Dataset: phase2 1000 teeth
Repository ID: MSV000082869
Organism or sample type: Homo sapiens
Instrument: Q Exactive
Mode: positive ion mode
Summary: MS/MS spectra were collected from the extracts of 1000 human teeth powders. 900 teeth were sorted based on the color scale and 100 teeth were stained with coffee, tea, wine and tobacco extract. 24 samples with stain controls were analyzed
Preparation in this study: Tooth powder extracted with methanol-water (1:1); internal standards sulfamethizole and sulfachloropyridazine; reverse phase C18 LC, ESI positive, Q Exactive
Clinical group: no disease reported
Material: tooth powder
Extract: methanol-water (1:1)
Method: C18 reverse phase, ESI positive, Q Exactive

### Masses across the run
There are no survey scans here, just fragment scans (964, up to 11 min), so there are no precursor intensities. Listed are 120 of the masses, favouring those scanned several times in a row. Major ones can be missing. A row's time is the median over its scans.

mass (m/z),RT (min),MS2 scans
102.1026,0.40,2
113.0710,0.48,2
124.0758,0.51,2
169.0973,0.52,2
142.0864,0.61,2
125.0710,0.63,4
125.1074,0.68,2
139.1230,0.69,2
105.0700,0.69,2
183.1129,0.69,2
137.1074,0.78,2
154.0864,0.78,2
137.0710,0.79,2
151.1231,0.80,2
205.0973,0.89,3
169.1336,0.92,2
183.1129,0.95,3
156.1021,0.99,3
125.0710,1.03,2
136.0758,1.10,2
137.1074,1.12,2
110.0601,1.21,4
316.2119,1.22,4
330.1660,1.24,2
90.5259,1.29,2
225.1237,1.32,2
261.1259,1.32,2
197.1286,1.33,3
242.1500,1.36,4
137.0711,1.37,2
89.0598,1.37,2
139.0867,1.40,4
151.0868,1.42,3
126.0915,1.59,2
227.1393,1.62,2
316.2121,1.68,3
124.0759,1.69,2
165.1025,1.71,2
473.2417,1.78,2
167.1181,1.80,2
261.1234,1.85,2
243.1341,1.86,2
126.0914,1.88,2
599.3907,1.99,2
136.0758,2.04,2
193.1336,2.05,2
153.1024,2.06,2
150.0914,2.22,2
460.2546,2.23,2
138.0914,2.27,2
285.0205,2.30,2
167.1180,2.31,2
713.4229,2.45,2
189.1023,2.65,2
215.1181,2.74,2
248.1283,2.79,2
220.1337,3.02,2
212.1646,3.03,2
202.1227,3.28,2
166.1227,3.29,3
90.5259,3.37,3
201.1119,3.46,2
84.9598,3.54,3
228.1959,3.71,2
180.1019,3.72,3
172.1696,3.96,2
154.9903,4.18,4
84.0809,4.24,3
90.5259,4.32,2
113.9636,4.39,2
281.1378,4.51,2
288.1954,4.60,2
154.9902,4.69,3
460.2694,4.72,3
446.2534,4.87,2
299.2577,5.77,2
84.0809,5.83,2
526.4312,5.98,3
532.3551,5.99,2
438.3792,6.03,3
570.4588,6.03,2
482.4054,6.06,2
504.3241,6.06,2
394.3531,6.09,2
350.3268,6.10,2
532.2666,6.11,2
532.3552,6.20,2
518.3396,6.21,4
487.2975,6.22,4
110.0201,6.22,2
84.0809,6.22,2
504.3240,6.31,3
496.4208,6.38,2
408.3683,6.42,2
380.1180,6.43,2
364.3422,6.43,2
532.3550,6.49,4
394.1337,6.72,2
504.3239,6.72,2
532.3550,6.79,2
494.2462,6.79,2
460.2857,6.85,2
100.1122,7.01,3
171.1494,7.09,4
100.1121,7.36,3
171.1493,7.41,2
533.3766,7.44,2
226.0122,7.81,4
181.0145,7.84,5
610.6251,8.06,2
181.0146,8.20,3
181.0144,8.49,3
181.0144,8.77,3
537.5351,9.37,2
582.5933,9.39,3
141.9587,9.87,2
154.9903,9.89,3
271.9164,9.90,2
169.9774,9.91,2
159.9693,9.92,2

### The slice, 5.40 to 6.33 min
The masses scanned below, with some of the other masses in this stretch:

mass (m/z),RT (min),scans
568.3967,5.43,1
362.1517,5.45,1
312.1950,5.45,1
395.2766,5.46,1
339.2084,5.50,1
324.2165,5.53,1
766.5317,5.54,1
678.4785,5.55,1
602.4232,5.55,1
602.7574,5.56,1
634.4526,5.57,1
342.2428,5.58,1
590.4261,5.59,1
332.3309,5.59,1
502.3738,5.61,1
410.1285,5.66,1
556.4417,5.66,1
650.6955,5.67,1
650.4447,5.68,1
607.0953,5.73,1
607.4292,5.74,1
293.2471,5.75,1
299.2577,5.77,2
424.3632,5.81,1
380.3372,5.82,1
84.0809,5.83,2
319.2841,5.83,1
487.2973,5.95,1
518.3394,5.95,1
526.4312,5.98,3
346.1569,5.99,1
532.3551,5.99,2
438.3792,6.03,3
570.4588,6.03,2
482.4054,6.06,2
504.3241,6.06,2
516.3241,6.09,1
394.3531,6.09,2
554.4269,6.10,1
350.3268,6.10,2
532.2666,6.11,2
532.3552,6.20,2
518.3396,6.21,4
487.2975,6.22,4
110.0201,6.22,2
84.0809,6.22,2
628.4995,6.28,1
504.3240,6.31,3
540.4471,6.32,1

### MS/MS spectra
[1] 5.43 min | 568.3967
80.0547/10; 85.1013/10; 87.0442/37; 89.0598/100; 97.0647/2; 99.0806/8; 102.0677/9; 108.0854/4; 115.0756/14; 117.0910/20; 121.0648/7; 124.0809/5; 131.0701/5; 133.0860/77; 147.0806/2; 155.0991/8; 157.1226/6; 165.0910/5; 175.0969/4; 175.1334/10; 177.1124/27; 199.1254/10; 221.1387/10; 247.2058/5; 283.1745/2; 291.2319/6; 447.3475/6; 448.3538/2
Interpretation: Ranked ion formulas (unconfirmed): C28H59NO8P+, score 0.67; C30H54N3O7+, score 0.14. Top candidate: [M+H]+ of C28H58NO8P. Under C28H59NO8P+: assigned product ions: 291.2319 C19H31O2+, 247.2058 C17H27O+, 175.1334 C9H19O3+, 175.0969 C8H15O4+, 165.0910 C10H13O2+, 157.1226 C9H17O2+, 131.0701 C6H11O3+, 121.0648 C8H9O+, 117.0910 C6H13O2+, 115.0756 C6H11O2+, 99.0806 C6H11O+, 87.0442 C4H7O2+, 85.1013 C6H13+.

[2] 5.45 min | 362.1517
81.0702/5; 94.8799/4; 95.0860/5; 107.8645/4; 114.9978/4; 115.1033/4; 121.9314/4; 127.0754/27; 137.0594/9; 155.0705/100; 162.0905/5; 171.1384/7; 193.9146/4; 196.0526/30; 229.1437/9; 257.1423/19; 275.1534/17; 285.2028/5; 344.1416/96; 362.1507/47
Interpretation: Likely formula C20H24ClNO3 ([M+H]+, ion C20H25ClNO3+). This scan alone may not settle the call.
Fragment ions: 362.1507: precursor; 344.1416: C20H23ClNO2+ (H2O lost); 257.1423: C16H19NO2+•; 196.0526: C10H11ClNO+; 171.1384: C10H19O2+; 162.0905: C10H12NO+; 155.0705: C8H11O3+; 137.0594: C8H9O2+; 127.0754: C7H11O2+; 95.0860: C7H11+; 81.0702: C6H9+

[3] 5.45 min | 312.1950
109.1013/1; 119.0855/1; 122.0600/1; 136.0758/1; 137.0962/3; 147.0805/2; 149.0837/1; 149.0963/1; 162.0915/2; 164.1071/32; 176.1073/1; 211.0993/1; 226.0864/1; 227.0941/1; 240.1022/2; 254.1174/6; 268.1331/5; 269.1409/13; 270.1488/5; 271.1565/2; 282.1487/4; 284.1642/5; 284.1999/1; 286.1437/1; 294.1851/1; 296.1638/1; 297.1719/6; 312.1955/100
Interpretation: Tentatively CC1=CC(=O)C(C(C)C)=CC1=Nc1cc(C(C)C)c(O)cc1C or a related isomer (C20H25NO2, [M+H]+).
Fragment ions: 312.1955: precursor; 297.1719: C19H23NO2+•; 296.1638: C19H22NO2+ (CH4 lost); 284.1642: C18H22NO2+ (C2H4 lost); 282.1487: C18H20NO2+ (C2H6 lost); 270.1488: C17H20NO2+ (C3H6 lost); 269.1409: C17H19NO2+•; 268.1331: C17H18NO2+ (C3H8 lost); 254.1174: C16H16NO2+ (C4H10 lost); 240.1022: C15H14NO2+ (C5H12 lost); 164.1071: C10H14NO+; 162.0915: C10H12NO+; 147.0805: C10H11O+; 137.0962: C9H13O+; 136.0758: C8H10NO+
Candidates for C20H25NO2 [M+H]+, with the chance of each: CC1=CC(=O)C(C(C)C)=CC1=Nc1cc(C(C)C)c(O)cc1C 0.41; other 0.59

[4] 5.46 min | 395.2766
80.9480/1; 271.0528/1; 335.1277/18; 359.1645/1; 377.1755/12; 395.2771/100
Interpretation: The ion is C21H40NaO5+. Another ion of the same compound would help confirm this.

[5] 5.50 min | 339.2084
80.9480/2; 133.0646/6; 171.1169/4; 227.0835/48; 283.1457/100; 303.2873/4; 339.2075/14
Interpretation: Mass differences fit C4H8 to 283.1457. Ranked ion formulas (unconfirmed): C19H32O3P+, score 0.25; C20H32ClO2+, score 0.13.

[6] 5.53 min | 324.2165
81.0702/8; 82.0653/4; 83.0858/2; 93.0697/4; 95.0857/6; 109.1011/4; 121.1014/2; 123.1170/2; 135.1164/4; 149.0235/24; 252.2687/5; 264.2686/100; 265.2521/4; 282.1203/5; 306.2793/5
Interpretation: Ion formula probably C18H30NO4+.

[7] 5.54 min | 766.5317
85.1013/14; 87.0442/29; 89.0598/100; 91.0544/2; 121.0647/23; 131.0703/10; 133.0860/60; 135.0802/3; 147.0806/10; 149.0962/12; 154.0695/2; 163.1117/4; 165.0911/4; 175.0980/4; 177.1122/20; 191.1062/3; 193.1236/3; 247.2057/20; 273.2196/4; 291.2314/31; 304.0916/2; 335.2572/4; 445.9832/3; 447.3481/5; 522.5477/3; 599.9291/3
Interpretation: Tentatively CCCCCCCCCc1ccc(OCCOCCOCCOCCOCCOCCOCCOCCOCCOCCOCCOCCO)cc1 or a related isomer (C39H72O13, [M+NH4]+).
Fragment ions: 335.2572: C21H35O3+; 291.2314: C19H31O2+; 247.2057: C17H27O+; 177.1122: C8H17O4+; 165.0911: C10H13O2+; 149.0962: C10H13O+; 147.0806: C10H11O+; 133.0860: C6H13O3+; 131.0703: C6H11O3+; 121.0647: C8H9O+; 89.0598: C4H9O2+; 87.0442: C4H7O2+; 85.1013: C6H13+
Candidates for C39H72O13 [M+NH4]+, with the chance of each: CCCCCCCCCc1ccc(OCCOCCOCCOCCOCCOCCOCCOCCOCCOCCOCCOCCO)cc1 0.33; CCCCCCC(C)(C)c1ccc(OCCOCCOCCOCCOCCOCCOCCOCCOCCOCCOCCOCCO)cc1 0.04; other 0.63

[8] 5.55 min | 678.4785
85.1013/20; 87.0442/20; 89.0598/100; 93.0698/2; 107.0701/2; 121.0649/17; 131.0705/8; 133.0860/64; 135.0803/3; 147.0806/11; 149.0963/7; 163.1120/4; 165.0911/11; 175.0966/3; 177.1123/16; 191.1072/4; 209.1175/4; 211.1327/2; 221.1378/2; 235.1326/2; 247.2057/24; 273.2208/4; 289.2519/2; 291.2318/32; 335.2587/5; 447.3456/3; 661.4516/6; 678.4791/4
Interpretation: Tentatively CCCCCCCCCc1ccc(OCCOCCOCCOCCOCCOCCOCCOCCOCCOCCO)cc1 or a related isomer (C35H64O11, [M+NH4]+). Class: Phenol ethers.
Fragment ions: 678.4791: precursor; 661.4516: C35H65O11+ (NH3 lost); 335.2587: C21H35O3+; 291.2318: C19H31O2+; 247.2057: C17H27O+; 209.1175: C12H17O3+; 177.1123: C8H17O4+; 165.0911: C10H13O2+; 149.0963: C10H13O+; 147.0806: C10H11O+; 133.0860: C6H13O3+; 131.0705: C6H11O3+; 121.0649: C8H9O+; 89.0598: C4H9O2+; 87.0442: C4H7O2+; 85.1013: C6H13+
Candidates for C35H64O11 [M+NH4]+, with the chance of each: CCCCCCCCCc1ccc(OCCOCCOCCOCCOCCOCCOCCOCCOCCOCCO)cc1 0.18; CCCCCCC(C)(C)c1ccc(OCCOCCOCCOCCOCCOCCOCCOCCOCCOCCO)cc1 0.14; CC(C)CC(C)CC(C)c1ccc(OCCOCCOCCOCCOCCOCCOCCOCCOCCOCCO)cc1 0.06; other 0.62

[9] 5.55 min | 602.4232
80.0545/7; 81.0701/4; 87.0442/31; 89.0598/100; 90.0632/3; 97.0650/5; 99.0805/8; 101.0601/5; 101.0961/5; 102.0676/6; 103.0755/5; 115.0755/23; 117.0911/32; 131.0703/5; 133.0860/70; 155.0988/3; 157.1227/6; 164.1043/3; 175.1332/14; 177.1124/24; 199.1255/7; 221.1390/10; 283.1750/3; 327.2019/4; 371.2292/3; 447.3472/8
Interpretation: Fragments with one fitting formula: 157.1227 C9H17O2+, 133.0860 C6H13O3+, 117.0911 C6H13O2+, 115.0755 C6H11O2+, 101.0601 C5H9O2+, 99.0805 C6H11O+, 97.0650 C6H9O+, 89.0598 C4H9O2+, 87.0442 C4H7O2+. Possible markers: 133.0860 (polyethylene glycol unit), 89.0598 (polyethylene glycol unit).

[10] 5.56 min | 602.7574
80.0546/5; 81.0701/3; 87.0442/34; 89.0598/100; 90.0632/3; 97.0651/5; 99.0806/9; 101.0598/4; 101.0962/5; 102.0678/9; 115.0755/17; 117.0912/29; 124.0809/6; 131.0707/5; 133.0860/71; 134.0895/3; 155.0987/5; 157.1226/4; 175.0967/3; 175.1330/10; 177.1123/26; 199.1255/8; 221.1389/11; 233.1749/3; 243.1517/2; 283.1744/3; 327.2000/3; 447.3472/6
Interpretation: Fragments with one fitting formula: 133.0860 C6H13O3+, 117.0912 C6H13O2+, 115.0755 C6H11O2+, 101.0962 C6H13O+, 99.0806 C6H11O+, 89.0598 C4H9O2+, 87.0442 C4H7O2+. Possible markers: 133.0860 (polyethylene glycol unit), 89.0598 (polyethylene glycol unit).

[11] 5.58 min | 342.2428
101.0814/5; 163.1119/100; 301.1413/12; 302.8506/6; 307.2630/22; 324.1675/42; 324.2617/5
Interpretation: Ion formula probably C22H32NO2+. This scan alone may not settle the call.
Fragment ions: 163.1119: C11H15O+

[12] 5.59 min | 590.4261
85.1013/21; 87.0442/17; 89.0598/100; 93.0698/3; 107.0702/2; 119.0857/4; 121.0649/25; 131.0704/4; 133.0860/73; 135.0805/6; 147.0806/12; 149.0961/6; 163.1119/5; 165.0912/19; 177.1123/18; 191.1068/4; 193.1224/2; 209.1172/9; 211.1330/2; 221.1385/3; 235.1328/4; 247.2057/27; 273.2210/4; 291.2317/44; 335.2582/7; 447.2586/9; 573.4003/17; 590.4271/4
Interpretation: Tentatively CCCCCCCCCc1ccc(OCCOCCOCCOCCOCCOCCOCCOCCO)cc1 or a related isomer (C31H56O9, [M+NH4]+).
Fragment ions: 590.4271: precursor; 573.4003: C31H57O9+ (NH3 lost); 447.2586: C22H39O9+; 291.2317: C19H31O2+; 247.2057: C17H27O+; 209.1172: C12H17O3+; 165.0912: C10H13O2+; 163.1119: C11H15O+; 149.0961: C10H13O+; 147.0806: C10H11O+; 135.0805: C9H11O+; 131.0704: C6H11O3+; 121.0649: C8H9O+; 119.0857: C9H11+; 87.0442: C4H7O2+; 85.1013: C6H13+
Candidates for C31H56O9 [M+NH4]+, with the chance of each: CCCCCCCCCc1ccc(OCCOCCOCCOCCOCCOCCOCCOCCO)cc1 0.30; CCCCCCC(C)(C)c1ccc(OCCOCCOCCOCCOCCOCCOCCOCCO)cc1 0.20; other 0.50

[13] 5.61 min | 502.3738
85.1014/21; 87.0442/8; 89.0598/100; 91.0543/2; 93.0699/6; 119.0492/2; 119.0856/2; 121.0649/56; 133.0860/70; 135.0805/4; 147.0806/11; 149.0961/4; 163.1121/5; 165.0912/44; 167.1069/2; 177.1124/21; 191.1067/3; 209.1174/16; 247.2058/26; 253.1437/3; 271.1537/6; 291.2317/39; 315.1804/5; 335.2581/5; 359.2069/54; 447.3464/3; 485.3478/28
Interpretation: Likely formula C27H48O7 ([M+NH4]+, ion C27H52NO7+). Class: Benzene and substituted derivatives.
Fragment ions: 485.3478: C27H49O7+ (NH3 lost); 359.2069: C18H31O7+; 315.1804: C16H27O6+; 271.1537: C14H23O5+; 247.2058: C17H27O+; 209.1174: C12H17O3+; 165.0912: C10H13O2+; 163.1121: C11H15O+; 149.0961: C10H13O+; 147.0806: C10H11O+; 121.0649: C8H9O+; 93.0699: C7H9+; 87.0442: C4H7O2+; 85.1014: C6H13+
Candidates for C27H48O7 [M+NH4]+, with the chance of each: CCCCCCC(C)(C)c1ccc(OCCOCCOCCOCCOCCOCCO)cc1 0.21; CCCCCCCCCc1ccc(OCCOCCOCCOCCOCCOCCO)cc1 0.14; other 0.65

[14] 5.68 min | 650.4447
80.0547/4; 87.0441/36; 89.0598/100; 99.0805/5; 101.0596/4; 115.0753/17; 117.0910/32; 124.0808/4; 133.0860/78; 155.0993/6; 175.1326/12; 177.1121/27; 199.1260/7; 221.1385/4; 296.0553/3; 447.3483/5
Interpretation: Fragments with one fitting formula: 133.0860 C6H13O3+, 117.0910 C6H13O2+, 115.0753 C6H11O2+, 89.0598 C4H9O2+, 87.0441 C4H7O2+. Possible markers: 133.0860 (polyethylene glycol unit), 89.0598 (polyethylene glycol unit).

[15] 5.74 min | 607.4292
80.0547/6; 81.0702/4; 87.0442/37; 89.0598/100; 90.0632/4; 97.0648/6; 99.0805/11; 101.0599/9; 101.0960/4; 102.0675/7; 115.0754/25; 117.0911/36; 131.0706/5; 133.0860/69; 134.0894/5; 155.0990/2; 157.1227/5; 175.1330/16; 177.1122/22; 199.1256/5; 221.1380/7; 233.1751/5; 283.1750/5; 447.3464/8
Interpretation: Fragments with one fitting formula: 157.1227 C9H17O2+, 133.0860 C6H13O3+, 117.0911 C6H13O2+, 115.0754 C6H11O2+, 101.0599 C5H9O2+, 99.0805 C6H11O+, 97.0648 C6H9O+, 89.0598 C4H9O2+, 87.0442 C4H7O2+. Possible markers: 133.0860 (polyethylene glycol unit), 89.0598 (polyethylene glycol unit). Ranked ion formulas (unconfirmed): C34H59N2O7+, score 0.08.

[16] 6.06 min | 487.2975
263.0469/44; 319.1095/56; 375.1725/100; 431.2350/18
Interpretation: Tentatively CC(C)(C)c1cc2c(c(C(C)(C)C)c1)OP(=O)(O)Oc1c(cc(C(C)(C)C)cc1C(C)(C)C)C2 (C29H43O4P, [M+H]+).
Fragment ions: 431.2350: C25H36O4P+ (C4H8 lost); 375.1725: C21H28O4P+; 319.1095: C17H20O4P+; 263.0469: C13H12O4P+
Candidates for C29H43O4P [M+H]+, with the chance of each: CC(C)(C)c1cc2c(c(C(C)(C)C)c1)OP(=O)(O)Oc1c(cc(C(C)(C)C)cc1C(C)(C)C)C2 0.54; CC(C)(C)c1ccc2c(C(C)(C)C)c1Cc1c(C(C)(C)C)ccc(c1C(C)(C)C)OP(=O)(O)O2 0.04; COP1(=O)Oc2c(cc(C(C)(C)C)cc2C(C)(C)C)-c2cc(C(C)(C)C)cc(C(C)(C)C)c2O1 0.04; CC(C)(C)c1cc2c(c(C(C)(C)C)c1)Cc1c(cc(C(C)(C)C)cc1C(C)(C)C)OP(=O)(O)O2 0.04; other 0.34

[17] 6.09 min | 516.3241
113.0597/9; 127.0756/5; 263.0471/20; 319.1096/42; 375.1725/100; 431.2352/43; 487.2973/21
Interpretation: Ion formula probably C32H42N3O3+. This scan alone may not settle the call.

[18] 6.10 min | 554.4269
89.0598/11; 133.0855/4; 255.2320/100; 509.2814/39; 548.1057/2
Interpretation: Tentatively CCCCCCCCCCCCCC(=O)OCCOCCOCCOCCOCCOCCOCCO or a related isomer (C28H56O9, [M+NH4]+).
Fragment ions: 255.2320: C16H31O2+; 89.0598: C4H9O2+

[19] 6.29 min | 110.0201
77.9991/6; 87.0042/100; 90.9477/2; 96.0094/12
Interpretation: Likely inorganic or metal-containing ion.

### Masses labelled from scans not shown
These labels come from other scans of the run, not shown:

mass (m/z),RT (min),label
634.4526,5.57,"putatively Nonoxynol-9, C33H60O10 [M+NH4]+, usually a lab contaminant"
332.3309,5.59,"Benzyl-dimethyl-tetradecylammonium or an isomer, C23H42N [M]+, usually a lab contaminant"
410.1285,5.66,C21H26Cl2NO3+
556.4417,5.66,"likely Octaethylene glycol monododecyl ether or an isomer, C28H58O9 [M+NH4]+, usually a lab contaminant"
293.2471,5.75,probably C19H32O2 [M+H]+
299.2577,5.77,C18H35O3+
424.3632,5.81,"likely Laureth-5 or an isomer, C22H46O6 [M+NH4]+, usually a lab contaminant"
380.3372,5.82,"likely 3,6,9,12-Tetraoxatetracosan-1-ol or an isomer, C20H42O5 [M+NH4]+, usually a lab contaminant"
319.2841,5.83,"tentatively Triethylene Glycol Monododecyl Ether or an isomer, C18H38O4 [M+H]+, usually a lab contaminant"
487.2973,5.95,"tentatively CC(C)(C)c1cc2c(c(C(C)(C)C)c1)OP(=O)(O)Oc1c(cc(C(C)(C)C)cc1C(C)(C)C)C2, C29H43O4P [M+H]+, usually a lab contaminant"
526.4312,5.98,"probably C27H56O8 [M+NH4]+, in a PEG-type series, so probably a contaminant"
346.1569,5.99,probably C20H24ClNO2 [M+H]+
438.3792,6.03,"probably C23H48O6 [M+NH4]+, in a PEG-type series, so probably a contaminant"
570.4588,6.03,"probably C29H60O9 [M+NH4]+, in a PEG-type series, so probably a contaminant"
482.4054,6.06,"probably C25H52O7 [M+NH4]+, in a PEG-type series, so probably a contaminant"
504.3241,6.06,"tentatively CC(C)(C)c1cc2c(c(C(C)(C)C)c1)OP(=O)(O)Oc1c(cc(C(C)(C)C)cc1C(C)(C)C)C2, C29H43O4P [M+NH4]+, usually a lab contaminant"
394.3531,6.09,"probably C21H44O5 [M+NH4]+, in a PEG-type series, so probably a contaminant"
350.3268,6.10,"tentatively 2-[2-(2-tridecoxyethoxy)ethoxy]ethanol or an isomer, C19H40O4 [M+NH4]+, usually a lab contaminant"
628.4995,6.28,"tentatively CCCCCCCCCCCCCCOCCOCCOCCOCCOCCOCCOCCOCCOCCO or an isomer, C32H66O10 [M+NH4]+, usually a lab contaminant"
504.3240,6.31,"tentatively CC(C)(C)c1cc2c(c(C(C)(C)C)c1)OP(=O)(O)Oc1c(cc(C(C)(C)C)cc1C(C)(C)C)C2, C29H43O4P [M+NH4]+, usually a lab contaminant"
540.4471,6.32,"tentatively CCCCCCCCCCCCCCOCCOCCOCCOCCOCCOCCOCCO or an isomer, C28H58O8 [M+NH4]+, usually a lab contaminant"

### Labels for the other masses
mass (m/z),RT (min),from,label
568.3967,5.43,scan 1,no label
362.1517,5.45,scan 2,probably C20H24ClNO3 [M+H]+
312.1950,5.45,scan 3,"tentatively CC1=CC(=O)C(C(C)C)=CC1=Nc1cc(C(C)C)c(O)cc1C or an isomer, C20H25NO2 [M+H]+"
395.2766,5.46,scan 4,probably C21H40NaO5+
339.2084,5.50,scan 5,no label
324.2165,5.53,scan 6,tentatively C18H30NO4+
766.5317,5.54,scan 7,"tentatively CCCCCCCCCc1ccc(OCCOCCOCCOCCOCCOCCOCCOCCOCCOCCOCCOCCO)cc1 or an isomer, C39H72O13 [M+NH4]+, usually a lab contaminant"
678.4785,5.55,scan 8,"tentatively CCCCCCCCCc1ccc(OCCOCCOCCOCCOCCOCCOCCOCCOCCOCCO)cc1 or an isomer, C35H64O11 [M+NH4]+, usually a lab contaminant"
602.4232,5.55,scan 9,no label
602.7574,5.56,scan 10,no label
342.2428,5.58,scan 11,tentatively C22H32NO2+
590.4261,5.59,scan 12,"tentatively CCCCCCCCCc1ccc(OCCOCCOCCOCCOCCOCCOCCOCCO)cc1 or an isomer, C31H56O9 [M+NH4]+, usually a lab contaminant"
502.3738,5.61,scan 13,"probably C27H48O7 [M+NH4]+, in a PEG-type series, so probably a contaminant"
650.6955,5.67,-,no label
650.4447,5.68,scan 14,no label
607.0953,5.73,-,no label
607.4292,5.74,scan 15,no label
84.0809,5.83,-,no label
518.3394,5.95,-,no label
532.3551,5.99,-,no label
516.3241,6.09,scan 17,tentatively C32H42N3O3+
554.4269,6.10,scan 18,"tentatively CCCCCCCCCCCCCC(=O)OCCOCCOCCOCCOCCOCCOCCO or an isomer, C28H56O9 [M+NH4]+, usually a lab contaminant"
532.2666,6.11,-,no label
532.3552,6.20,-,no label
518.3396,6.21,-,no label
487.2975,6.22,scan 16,"tentatively CC(C)(C)c1cc2c(c(C(C)(C)C)c1)OP(=O)(O)Oc1c(cc(C(C)(C)C)cc1C(C)(C)C)C2, C29H43O4P [M+H]+, usually a lab contaminant"
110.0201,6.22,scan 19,probably an inorganic or metal-containing ion
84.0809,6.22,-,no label